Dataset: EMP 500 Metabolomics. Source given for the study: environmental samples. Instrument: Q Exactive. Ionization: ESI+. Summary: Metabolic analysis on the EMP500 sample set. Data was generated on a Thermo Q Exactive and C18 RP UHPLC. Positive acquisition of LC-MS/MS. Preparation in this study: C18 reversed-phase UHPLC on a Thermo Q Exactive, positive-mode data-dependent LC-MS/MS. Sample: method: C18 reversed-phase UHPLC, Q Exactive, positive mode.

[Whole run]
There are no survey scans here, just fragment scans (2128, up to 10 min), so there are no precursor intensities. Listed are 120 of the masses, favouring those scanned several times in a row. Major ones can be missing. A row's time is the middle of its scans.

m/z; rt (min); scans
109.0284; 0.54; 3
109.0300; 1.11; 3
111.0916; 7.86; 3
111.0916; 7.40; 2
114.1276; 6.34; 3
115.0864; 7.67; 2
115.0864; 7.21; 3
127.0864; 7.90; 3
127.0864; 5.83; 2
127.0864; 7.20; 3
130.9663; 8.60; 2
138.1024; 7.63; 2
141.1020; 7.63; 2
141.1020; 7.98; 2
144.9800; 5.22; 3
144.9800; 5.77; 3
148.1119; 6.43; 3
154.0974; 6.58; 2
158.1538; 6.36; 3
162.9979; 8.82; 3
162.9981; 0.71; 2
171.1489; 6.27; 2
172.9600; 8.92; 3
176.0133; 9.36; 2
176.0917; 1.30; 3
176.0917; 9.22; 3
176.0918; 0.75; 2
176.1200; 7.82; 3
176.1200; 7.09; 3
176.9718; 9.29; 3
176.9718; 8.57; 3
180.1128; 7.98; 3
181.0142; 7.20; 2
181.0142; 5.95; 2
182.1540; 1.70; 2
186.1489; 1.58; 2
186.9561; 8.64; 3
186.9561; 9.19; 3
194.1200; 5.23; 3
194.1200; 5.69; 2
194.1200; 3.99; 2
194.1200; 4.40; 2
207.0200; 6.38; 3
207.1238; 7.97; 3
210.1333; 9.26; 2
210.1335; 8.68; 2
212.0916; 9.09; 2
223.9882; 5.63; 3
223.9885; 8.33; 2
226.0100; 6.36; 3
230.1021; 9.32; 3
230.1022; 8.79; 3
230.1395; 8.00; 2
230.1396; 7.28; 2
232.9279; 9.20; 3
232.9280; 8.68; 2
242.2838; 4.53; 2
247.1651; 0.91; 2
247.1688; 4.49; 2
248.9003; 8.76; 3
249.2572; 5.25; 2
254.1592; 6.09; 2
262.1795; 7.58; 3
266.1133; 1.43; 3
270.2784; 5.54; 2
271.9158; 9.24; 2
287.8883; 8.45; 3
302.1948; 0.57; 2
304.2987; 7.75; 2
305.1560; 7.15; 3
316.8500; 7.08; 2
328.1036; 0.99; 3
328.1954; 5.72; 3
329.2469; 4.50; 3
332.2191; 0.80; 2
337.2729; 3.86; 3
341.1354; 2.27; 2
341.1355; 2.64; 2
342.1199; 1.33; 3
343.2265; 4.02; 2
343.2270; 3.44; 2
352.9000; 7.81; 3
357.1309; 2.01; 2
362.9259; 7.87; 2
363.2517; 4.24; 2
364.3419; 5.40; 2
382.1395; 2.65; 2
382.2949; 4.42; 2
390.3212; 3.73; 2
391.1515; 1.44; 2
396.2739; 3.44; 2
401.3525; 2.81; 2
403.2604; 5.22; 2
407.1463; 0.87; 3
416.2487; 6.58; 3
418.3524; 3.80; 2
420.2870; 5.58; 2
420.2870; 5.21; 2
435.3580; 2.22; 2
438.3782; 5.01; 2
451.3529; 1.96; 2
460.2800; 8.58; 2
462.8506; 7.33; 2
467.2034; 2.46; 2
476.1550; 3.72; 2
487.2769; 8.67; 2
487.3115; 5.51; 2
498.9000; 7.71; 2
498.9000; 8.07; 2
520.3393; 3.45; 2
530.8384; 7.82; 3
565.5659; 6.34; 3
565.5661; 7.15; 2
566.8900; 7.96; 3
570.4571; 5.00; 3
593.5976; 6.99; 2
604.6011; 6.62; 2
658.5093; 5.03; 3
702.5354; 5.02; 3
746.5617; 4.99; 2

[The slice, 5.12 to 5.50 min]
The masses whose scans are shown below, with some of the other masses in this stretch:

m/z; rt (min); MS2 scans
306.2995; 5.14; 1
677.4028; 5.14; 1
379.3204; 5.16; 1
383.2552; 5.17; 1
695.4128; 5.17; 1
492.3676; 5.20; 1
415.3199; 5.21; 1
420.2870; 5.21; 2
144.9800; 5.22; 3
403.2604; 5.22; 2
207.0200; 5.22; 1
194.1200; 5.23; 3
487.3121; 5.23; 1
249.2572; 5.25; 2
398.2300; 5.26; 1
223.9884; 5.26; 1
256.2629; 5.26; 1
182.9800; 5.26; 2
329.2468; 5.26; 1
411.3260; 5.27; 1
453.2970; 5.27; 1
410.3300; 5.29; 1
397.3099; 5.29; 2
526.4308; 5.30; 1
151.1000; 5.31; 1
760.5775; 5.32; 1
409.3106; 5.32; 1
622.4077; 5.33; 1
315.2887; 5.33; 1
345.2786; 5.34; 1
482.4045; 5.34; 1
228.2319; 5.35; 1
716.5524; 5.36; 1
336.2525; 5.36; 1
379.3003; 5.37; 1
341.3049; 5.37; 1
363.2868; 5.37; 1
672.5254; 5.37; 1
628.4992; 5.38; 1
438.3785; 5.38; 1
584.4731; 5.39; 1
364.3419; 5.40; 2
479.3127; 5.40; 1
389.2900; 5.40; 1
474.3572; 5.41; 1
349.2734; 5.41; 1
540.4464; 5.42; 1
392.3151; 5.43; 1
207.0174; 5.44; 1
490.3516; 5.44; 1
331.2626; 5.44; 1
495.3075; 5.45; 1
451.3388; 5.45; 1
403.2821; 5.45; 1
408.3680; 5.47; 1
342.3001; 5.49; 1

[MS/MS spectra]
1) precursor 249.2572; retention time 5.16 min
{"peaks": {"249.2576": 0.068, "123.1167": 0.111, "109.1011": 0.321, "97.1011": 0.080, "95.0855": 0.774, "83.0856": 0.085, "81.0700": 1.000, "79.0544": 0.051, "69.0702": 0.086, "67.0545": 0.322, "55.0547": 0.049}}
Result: The ion is C18H33+. Confidence 1.00.
Peak assignments:
- 249.2576 = precursor
- 123.1167 = C9H15+ (C9H18 lost)
- 109.1011 = C8H13+ (C10H20 lost)
- 97.1011 = C7H13+ (C11H20 lost)
- 95.0855 = C7H11+ (C11H22 lost)
- 83.0856 = C6H11+ (C12H22 lost)
- 81.0700 = C6H9+ (C12H24 lost)
- 79.0544 = C6H7+ (C12H26 lost)
- 69.0702 = C5H9+ (C13H24 lost)
- 67.0545 = C5H7+ (C13H26 lost)
- 55.0547 = C4H7+ (C14H26 lost)

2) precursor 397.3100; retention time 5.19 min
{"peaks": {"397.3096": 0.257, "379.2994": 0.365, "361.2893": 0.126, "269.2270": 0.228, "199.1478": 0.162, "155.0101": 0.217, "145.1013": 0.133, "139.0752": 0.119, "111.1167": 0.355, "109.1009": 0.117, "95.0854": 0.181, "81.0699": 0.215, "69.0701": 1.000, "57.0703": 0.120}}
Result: The ion is C27H41O2+. Confidence 1.00. Likely class: Steroids and steroid derivatives. May be an in-source fragment.
Peak assignments:
- 397.3096 = precursor
- 379.2994 = C27H39O+ (H2O lost)
- 361.2893 = C27H37+ (2 H2O lost)
- 269.2270 = C20H29+ (C7H12O2 lost)
- 199.1478 = C15H19+ (C12H22O2 lost)
- 145.1013 = C11H13+
- 139.0752 = C8H11O2+
- 111.1167 = C8H15+
- 109.1009 = C8H13+
- 95.0854 = C7H11+
- 81.0699 = C6H9+
- 69.0701 = C5H9+
- 57.0703 = C4H9+

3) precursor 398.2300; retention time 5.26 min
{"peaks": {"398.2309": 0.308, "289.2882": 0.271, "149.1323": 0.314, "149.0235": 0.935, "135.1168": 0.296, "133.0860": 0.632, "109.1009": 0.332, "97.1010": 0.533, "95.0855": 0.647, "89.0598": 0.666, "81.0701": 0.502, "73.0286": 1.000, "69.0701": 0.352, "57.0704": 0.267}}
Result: Fragments with one fitting formula: 149.1323 C11H17+, 135.1168 C10H15+, 133.0860 C6H13O3+, 109.1009 C8H13+, 97.1010 C7H13+, 95.0855 C7H11+, 89.0598 C4H9O2+, 81.0701 C6H9+, 73.0286 C3H5O2+, 69.0701 C5H9+, 57.0704 C4H9+. Possible markers: 133.0860 (polyethylene glycol unit), 89.0598 (polyethylene glycol unit).

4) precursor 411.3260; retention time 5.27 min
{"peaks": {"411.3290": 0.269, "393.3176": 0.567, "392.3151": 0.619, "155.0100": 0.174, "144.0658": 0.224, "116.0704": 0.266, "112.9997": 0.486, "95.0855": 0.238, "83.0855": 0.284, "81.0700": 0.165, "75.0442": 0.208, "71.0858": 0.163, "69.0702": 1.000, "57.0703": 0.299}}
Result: The ion is C28H43O2+. Confidence 1.00. Likely class: Steroids and steroid derivatives.
Peak assignments:
- 411.3290 = precursor
- 95.0855 = C7H11+
- 83.0855 = C6H11+
- 81.0700 = C6H9+
- 75.0442 = C3H7O2+
- 71.0858 = C5H11+
- 69.0702 = C5H9+
- 57.0703 = C4H9+

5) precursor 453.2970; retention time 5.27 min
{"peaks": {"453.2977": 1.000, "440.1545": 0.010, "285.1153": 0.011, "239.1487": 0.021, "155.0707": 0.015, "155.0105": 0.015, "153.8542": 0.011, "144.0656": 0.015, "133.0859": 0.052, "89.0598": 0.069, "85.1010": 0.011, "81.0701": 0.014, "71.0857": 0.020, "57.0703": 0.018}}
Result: Best ion formula, uncertain: C22H46O7P+. Confidence 0.51.
Peak assignments:
- 453.2977 = precursor
- 155.0707 = C8H11O3+
- 155.0105 = C3H8O5P+
- 133.0859 = C6H13O3+
- 89.0598 = C4H9O2+
- 85.1010 = C6H13+
- 81.0701 = C6H9+
- 71.0857 = C5H11+
- 57.0703 = C4H9+

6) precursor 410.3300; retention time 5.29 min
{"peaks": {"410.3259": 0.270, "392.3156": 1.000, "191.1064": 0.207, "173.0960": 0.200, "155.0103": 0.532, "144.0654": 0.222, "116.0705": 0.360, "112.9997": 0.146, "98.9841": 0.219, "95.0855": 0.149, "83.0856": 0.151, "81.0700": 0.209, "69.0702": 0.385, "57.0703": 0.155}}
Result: Fragments with one fitting formula: 144.0654 C6H10NO3+, 116.0705 C5H10NO2+, 95.0855 C7H11+, 83.0856 C6H11+, 81.0700 C6H9+, 69.0702 C5H9+, 57.0703 C4H9+.

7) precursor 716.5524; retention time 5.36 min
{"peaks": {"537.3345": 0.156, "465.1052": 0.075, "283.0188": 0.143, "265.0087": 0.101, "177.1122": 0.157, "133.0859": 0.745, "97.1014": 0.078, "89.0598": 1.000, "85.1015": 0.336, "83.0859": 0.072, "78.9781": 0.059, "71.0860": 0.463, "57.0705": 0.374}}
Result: Tentatively CCCCCCCCCCCCCCOCCOCCOCCOCCOCCOCCOCCOCCOCCOCCOCCO or a related isomer (C36H74O12, [M+NH4]+). Confidence 0.55. Likely class: Organooxygen compounds.
Peak assignments:
- 177.1122 = C8H17O4+
- 133.0859 = C6H13O3+
- 97.1014 = C7H13+
- 89.0598 = C4H9O2+
- 85.1015 = C6H13+
- 83.0859 = C6H11+
- 71.0860 = C5H11+
- 57.0705 = C4H9+

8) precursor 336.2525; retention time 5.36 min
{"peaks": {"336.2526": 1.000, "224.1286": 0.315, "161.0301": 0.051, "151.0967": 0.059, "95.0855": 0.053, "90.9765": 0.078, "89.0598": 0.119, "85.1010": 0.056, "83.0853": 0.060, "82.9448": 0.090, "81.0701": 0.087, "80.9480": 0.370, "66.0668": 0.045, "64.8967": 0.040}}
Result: The ion is C20H34NO3+. A better scan would help confirm this.

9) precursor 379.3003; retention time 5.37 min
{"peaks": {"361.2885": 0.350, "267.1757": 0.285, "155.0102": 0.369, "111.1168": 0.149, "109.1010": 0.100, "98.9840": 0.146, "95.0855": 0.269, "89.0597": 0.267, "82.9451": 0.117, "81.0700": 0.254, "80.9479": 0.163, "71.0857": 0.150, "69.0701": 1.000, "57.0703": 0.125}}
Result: Best ion formula, uncertain: C27H39O+. A better scan would help confirm this. Confidence 0.68.
Peak assignments:
- 361.2885 = C27H37+ (H2O lost)
- 111.1168 = C8H15+
- 109.1010 = C8H13+
- 95.0855 = C7H11+
- 81.0700 = C6H9+
- 71.0857 = C5H11+
- 69.0701 = C5H9+
- 57.0703 = C4H9+

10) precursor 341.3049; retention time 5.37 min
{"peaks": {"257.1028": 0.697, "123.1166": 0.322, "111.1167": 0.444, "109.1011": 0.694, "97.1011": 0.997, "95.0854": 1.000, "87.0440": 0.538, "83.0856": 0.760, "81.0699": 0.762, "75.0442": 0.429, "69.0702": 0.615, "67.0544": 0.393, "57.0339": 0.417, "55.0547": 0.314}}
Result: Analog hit: FA 22:1 | [M+H]+ | delta +1.9793 | +O -CH2. So [M+H]+ of C21H40O3. The formula is firmer than the structure.
Peak assignments:
- 123.1166 = C9H15+
- 111.1167 = C8H15+
- 109.1011 = C8H13+
- 97.1011 = C7H13+
- 95.0854 = C7H11+
- 87.0440 = C4H7O2+
- 83.0856 = C6H11+
- 81.0699 = C6H9+
- 69.0702 = C5H9+
- 67.0544 = C5H7+
- 57.0339 = C3H5O+
- 55.0547 = C4H7+

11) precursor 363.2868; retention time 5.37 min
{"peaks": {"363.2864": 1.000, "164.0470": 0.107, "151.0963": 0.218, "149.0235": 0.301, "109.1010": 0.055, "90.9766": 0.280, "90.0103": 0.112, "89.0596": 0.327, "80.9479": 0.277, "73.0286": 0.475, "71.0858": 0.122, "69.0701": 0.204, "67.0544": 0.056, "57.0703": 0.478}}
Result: Appears at about the same time as scan 10, and the two masses fit one molecule, C21H40O3, as [M+H]+ there and [M+Na]+ here. Going by this scan only: Fragments with one fitting formula: 109.1010 C8H13+, 89.0596 C4H9O2+, 73.0286 C3H5O2+, 71.0858 C5H11+, 69.0701 C5H9+, 67.0544 C5H7+, 57.0703 C4H9+. Possible markers: 89.0596 (polyethylene glycol unit).

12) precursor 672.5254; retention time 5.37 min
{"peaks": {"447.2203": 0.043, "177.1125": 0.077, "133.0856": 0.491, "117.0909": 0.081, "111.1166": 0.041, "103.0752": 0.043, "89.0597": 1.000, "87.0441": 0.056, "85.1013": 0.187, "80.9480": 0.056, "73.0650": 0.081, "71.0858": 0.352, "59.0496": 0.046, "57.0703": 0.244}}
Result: Tentatively CCCCCCCCCCCCCCOCCOCCOCCOCCOCCOCCOCCOCCOCCOCCO or a related isomer (C34H70O11, [M+NH4]+). Confidence 0.60. Likely class: Organooxygen compounds.
Peak assignments:
- 177.1125 = C8H17O4+
- 133.0856 = C6H13O3+
- 117.0909 = C6H13O2+
- 111.1166 = C8H15+
- 103.0752 = C5H11O2+
- 89.0597 = C4H9O2+
- 87.0441 = C4H7O2+
- 85.1013 = C6H13+
- 73.0650 = C4H9O+
- 71.0858 = C5H11+
- 59.0496 = C3H7O+
- 57.0703 = C4H9+

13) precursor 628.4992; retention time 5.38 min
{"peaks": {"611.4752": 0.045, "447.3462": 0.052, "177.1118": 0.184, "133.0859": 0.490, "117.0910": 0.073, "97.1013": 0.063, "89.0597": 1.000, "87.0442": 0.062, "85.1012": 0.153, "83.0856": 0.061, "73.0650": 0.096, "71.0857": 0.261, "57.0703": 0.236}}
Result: Level 3: related to the [M+NH4]+ ion of Polidocanol, CCCCCCCCCCCCOCCOCCOCCOCCOCCOCCOCCOCCOCCO, with +C2H4 (+28.0313 Da). Formula C32H66O10, [M+NH4]+. Reads as C2H4 more (chain two carbons longer, or two methyls).
Peak assignments:
- 611.4752 = C32H67O10+ (NH3 lost)
- 177.1118 = C8H17O4+
- 133.0859 = C6H13O3+
- 117.0910 = C6H13O2+
- 97.1013 = C7H13+
- 89.0597 = C4H9O2+
- 87.0442 = C4H7O2+
- 85.1012 = C6H13+
- 83.0856 = C6H11+
- 73.0650 = C4H9O+
- 71.0857 = C5H11+
- 57.0703 = C4H9+

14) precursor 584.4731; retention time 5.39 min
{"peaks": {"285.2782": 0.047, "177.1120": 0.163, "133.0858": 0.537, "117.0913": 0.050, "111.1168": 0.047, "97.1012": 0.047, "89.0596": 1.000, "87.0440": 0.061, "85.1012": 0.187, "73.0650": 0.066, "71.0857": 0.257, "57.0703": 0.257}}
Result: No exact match. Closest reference: Polidocanol, CCCCCCCCCCCCOCCOCCOCCOCCOCCOCCOCCOCCOCCO ([M+NH4]+ 600.4681), shifted by -15.9949 (-O). So [M+NH4]+ of C30H62O9. Suggests one oxygen fewer (a deoxy form). Treat the relationship as a lead only.
Peak assignments:
- 285.2782 = C18H37O2+
- 177.1120 = C8H17O4+
- 133.0858 = C6H13O3+
- 117.0913 = C6H13O2+
- 111.1168 = C8H15+
- 97.1012 = C7H13+
- 89.0596 = C4H9O2+
- 87.0440 = C4H7O2+
- 85.1012 = C6H13+
- 73.0650 = C4H9O+
- 71.0857 = C5H11+
- 57.0703 = C4H9+

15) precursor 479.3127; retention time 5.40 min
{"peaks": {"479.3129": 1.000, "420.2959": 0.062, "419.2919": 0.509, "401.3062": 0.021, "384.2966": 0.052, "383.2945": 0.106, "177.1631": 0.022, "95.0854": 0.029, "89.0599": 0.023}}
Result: C29H44NaO4+; most likely C29H44O4 as [M+Na]+. No structure assigned. Confidence 0.96.
Peak assignments:
- 479.3129 = precursor
- 419.2919 = C27H40NaO2+ (C2H4O2 lost)
- 401.3062 = C26H41O3+ (C3H3NaO lost)
- 383.2945 = C26H39O2+ (C3H5NaO2 lost)
- 177.1631 = C13H21+
- 95.0854 = C7H11+

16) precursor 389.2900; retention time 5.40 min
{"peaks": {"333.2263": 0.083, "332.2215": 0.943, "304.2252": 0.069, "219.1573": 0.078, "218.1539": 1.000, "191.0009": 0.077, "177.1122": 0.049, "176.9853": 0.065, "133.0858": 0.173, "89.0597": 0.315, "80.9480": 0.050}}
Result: Fragments with one fitting formula: 133.0858 C6H13O3+, 89.0597 C4H9O2+. Possible markers: 133.0858 (polyethylene glycol unit), 89.0597 (polyethylene glycol unit).

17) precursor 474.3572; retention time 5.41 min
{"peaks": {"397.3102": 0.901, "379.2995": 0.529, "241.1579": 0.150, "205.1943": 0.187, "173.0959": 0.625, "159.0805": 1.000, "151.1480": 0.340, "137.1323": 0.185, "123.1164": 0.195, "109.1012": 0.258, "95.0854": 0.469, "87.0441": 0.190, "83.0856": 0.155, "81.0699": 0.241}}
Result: Comes out with scan 15, and together they fit one molecule, C29H44O4, as [M+Na]+ there and [M+NH4]+ here. The ion is then C29H48NO4+.
Peak assignments:
- 397.3102 = C27H41O2+ (C2H7NO2 lost)
- 379.2995 = C27H39O+
- 241.1579 = C17H21O+
- 205.1943 = C15H25+
- 173.0959 = C12H13O+
- 159.0805 = C11H11O+
- 151.1480 = C11H19+
- 137.1323 = C10H17+
- 123.1164 = C9H15+
- 109.1012 = C8H13+
- 95.0854 = C7H11+
- 87.0441 = C4H7O2+
- 83.0856 = C6H11+
- 81.0699 = C6H9+
Candidates for C29H44O4 [M+NH4]+, with the chance of each:
- CCC1(C)CCCC2(C)C1CCC1(C)C2CC(OC(C)=O)C23CC(O)C2C(C(C)=O)=CCC13 35%
- something else 65%

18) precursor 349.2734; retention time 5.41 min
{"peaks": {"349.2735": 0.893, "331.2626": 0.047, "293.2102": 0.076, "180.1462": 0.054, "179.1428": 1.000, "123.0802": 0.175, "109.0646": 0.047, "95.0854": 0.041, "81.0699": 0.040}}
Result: Tentatively 12,15-Epoxy-13,14-dimethyleicosa-10,12,14-trienoic acid, CCCCCc1oc(C=CCCCCCCCCC(=O)O)c(C)c1C or a related isomer (C22H36O3, [M+H]+). Confidence 0.54. Likely class: Fatty Acyls.
Peak assignments:
- 349.2735 = precursor
- 331.2626 = C22H35O2+ (H2O lost)
- 293.2102 = C18H29O3+ (C4H8 lost)
- 179.1428 = C12H19O+ (C10H18O2 lost)
- 123.0802 = C8H11O+
- 109.0646 = C7H9O+
- 95.0854 = C7H11+
- 81.0699 = C6H9+

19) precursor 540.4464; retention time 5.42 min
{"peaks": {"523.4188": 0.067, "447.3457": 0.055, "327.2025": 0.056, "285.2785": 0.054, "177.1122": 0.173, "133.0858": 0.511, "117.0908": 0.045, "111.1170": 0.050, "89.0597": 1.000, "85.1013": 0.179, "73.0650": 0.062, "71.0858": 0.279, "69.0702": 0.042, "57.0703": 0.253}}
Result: Tentatively CCCCCCCCCCCCCCOCCOCCOCCOCCOCCOCCOCCO or a related isomer (C28H58O8, [M+NH4]+). Confidence 0.60. Likely class: Organooxygen compounds.
Peak assignments:
- 523.4188 = C28H59O8+ (NH3 lost)
- 327.2025 = C14H31O8+
- 285.2785 = C18H37O2+
- 117.0908 = C6H13O2+
- 111.1170 = C8H15+
- 85.1013 = C6H13+
- 73.0650 = C4H9O+
- 71.0858 = C5H11+
- 69.0702 = C5H9+
- 57.0703 = C4H9+

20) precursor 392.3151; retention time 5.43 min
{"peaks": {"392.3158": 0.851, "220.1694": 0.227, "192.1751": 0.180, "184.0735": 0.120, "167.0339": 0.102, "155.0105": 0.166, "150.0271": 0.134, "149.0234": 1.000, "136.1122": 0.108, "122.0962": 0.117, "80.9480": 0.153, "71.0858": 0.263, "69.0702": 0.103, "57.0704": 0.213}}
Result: The ion is C24H42NO3+. Confidence 0.98.
Peak assignments:
- 392.3158 = precursor
- 220.1694 = C14H22NO+ (C10H20O2 lost)
- 192.1751 = C13H22N+
- 149.0234 = C8H5O3+
- 136.1122 = C9H14N+
- 122.0962 = C8H12N+
- 71.0858 = C5H11+
- 69.0702 = C5H9+
- 57.0704 = C4H9+

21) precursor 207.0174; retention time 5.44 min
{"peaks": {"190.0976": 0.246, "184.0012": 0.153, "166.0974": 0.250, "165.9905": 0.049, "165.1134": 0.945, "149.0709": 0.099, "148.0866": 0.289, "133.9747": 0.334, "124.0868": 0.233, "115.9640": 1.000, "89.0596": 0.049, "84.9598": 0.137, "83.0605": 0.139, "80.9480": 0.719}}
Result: Fragments with one fitting formula: 83.0605 C4H7N2+.

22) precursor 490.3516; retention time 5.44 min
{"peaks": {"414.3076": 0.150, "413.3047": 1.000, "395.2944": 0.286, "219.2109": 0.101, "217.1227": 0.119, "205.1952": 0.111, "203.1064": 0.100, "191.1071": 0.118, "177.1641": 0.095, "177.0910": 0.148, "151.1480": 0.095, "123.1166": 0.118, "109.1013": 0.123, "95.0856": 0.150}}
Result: The ion is C29H48NO5+. Confidence 1.00. Likely class: Prenol lipids.
Peak assignments:
- 413.3047 = C27H41O3+ (C2H7NO2 lost)
- 395.2944 = C27H39O2+
- 219.2109 = C16H27+
- 217.1227 = C14H17O2+
- 205.1952 = C15H25+
- 203.1064 = C13H15O2+
- 191.1071 = C12H15O2+
- 177.1641 = C13H21+
- 177.0910 = C11H13O2+
- 151.1480 = C11H19+
- 123.1166 = C9H15+
- 109.1013 = C8H13+
- 95.0856 = C7H11+

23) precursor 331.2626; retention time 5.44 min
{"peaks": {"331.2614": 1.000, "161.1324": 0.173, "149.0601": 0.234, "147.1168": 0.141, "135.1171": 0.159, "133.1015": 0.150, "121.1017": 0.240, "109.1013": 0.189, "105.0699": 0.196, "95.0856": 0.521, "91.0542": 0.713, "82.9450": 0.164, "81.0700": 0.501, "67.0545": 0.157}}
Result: The ion is C22H35O2+. Confidence 1.00. Likely class: Fatty Acyls.
Peak assignments:
- 331.2614 = precursor
- 161.1324 = C12H17+ (C10H18O2 lost)
- 149.0601 = C9H9O2+ (C13H26 lost)
- 147.1168 = C11H15+ (C11H20O2 lost)
- 135.1171 = C10H15+ (C12H20O2 lost)
- 133.1015 = C10H13+ (C12H22O2 lost)
- 121.1017 = C9H13+
- 109.1013 = C8H13+
- 105.0699 = C8H9+
- 95.0856 = C7H11+
- 91.0542 = C7H7+
- 81.0700 = C6H9+
- 67.0545 = C5H7+

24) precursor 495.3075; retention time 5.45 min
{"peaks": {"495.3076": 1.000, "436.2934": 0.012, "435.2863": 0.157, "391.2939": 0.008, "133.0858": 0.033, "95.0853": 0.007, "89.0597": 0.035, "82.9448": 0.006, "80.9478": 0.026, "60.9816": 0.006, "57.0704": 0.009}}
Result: Best ion formula, uncertain: C29H44NaO5+. Confidence 0.89.
Peak assignments:
- 495.3076 = precursor
- 435.2863 = C27H40NaO3+ (C2H4O2 lost)
- 95.0853 = C7H11+
- 57.0704 = C4H9+

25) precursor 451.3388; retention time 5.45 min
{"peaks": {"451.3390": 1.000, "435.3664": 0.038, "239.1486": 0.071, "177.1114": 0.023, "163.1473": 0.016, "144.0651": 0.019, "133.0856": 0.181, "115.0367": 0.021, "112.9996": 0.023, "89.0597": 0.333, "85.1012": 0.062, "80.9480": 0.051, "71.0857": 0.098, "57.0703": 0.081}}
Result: Fragments with one fitting formula: 144.0651 C6H10NO3+, 89.0597 C4H9O2+, 85.1012 C6H13+, 71.0857 C5H11+, 57.0703 C4H9+. Possible markers: 89.0597 (polyethylene glycol unit).

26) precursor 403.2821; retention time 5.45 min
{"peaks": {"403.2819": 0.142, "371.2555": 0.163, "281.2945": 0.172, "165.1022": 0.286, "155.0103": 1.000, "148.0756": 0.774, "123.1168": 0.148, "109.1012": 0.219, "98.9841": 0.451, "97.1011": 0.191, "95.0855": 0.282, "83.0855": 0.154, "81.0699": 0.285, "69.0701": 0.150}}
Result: Best ion formula, uncertain: C25H39O4+. A better scan would help confirm this. Some main peaks are unassigned, so the spectrum may be mixed.

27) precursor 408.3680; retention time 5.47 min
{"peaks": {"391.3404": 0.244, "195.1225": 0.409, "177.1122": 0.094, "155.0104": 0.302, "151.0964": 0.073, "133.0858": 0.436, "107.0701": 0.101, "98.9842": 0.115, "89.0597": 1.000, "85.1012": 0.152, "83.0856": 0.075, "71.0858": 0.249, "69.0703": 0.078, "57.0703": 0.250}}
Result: C22H50NO5+; most likely C22H46O5 as [M+NH4]+. No structure assigned. Confidence 0.85. Likely class: Organooxygen compounds.
Peak assignments:
- 391.3404 = C22H47O5+ (NH3 lost)
- 195.1225 = C8H19O5+
- 151.0964 = C6H15O4+
- 107.0701 = C4H11O3+
- 85.1012 = C6H13+
- 83.0856 = C6H11+
- 71.0858 = C5H11+
- 69.0703 = C5H9+
- 57.0703 = C4H9+
Candidates for C22H46O5 [M+NH4]+, with the chance of each:
- 2-[2-[2-(2-tetradecoxyethoxy)ethoxy]ethoxy]ethanol, CCCCCCCCCCCCCCOCCOCCOCCOCCO 24%
- CCCCCCCCCCCCC(C)OCCOCCOCCOCCO (in silico) 3%
- something else 73%

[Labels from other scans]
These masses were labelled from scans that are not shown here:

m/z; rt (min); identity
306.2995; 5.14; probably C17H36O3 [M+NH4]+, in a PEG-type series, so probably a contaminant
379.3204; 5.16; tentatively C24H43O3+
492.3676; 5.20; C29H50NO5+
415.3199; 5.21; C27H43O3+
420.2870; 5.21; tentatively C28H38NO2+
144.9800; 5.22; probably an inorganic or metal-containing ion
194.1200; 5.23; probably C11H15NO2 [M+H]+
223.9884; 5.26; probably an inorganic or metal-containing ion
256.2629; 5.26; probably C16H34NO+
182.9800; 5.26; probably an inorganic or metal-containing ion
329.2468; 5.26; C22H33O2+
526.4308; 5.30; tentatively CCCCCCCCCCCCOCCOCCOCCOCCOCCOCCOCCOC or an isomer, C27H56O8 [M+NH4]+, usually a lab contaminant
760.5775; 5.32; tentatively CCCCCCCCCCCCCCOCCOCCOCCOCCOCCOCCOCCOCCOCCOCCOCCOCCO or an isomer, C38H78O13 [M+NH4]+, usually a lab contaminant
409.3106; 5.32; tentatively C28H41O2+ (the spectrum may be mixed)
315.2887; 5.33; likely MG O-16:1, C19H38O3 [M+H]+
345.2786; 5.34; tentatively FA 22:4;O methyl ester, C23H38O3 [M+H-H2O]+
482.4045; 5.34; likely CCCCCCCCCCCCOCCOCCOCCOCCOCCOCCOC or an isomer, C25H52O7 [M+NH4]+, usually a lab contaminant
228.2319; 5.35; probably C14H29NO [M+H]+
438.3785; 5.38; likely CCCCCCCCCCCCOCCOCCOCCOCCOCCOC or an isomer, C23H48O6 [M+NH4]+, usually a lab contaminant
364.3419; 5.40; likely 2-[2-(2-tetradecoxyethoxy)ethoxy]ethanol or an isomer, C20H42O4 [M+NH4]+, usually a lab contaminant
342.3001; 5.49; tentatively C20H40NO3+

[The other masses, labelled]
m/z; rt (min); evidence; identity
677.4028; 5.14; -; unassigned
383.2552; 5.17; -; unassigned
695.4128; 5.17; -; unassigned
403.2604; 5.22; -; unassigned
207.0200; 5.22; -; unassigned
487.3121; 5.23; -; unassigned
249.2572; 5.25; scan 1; C18H33+
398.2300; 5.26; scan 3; unassigned
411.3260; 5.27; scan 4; C28H43O2+
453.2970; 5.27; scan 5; tentatively C22H46O7P+
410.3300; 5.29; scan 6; unassigned
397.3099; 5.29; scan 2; C27H41O2+
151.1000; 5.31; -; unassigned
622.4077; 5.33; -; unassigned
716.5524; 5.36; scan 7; tentatively CCCCCCCCCCCCCCOCCOCCOCCOCCOCCOCCOCCOCCOCCOCCOCCO or an isomer, C36H74O12 [M+NH4]+, usually a lab contaminant
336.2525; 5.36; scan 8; probably C20H34NO3+
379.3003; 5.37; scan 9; tentatively C27H39O+
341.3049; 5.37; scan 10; probably C21H40O3 [M+H]+
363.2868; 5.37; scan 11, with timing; probably [M+Na]+ of the molecule that gives 341.3049 (C21H40O3)
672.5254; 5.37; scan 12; tentatively CCCCCCCCCCCCCCOCCOCCOCCOCCOCCOCCOCCOCCOCCOCCO or an isomer, C34H70O11 [M+NH4]+, usually a lab contaminant
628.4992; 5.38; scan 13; probably C32H66O10 [M+NH4]+, in a PEG-type series, so probably a contaminant
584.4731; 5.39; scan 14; probably C30H62O9 [M+NH4]+, in a PEG-type series, so probably a contaminant
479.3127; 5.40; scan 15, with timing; probably [M+Na]+ of the molecule that gives 474.3572 (C29H44O4)
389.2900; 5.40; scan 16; unassigned
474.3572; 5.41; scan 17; probably C29H44O4 [M+NH4]+
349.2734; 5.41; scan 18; tentatively 12,15-Epoxy-13,14-dimethyleicosa-10,12,14-trienoic acid or an isomer, C22H36O3 [M+H]+
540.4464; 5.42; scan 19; tentatively CCCCCCCCCCCCCCOCCOCCOCCOCCOCCOCCOCCO or an isomer, C28H58O8 [M+NH4]+, usually a lab contaminant
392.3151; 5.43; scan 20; C24H42NO3+
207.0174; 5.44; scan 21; unassigned
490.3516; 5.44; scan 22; C29H48NO5+
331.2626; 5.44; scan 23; C22H35O2+
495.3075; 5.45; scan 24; tentatively C29H44NaO5+
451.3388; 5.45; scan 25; unassigned
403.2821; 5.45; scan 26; tentatively C25H39O4+ (the spectrum may be mixed)
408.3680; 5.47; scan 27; probably C22H46O5 [M+NH4]+

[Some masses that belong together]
- At 5.37 min, 2 masses probably come from one molecule, C21H40O3: 341.3049 [M+H]+ and 363.2868 [M+Na]+.
- At 5.41 min, 2 masses probably come from one molecule, C29H44O4: 474.3572 [M+NH4]+ and 479.3127 [M+Na]+.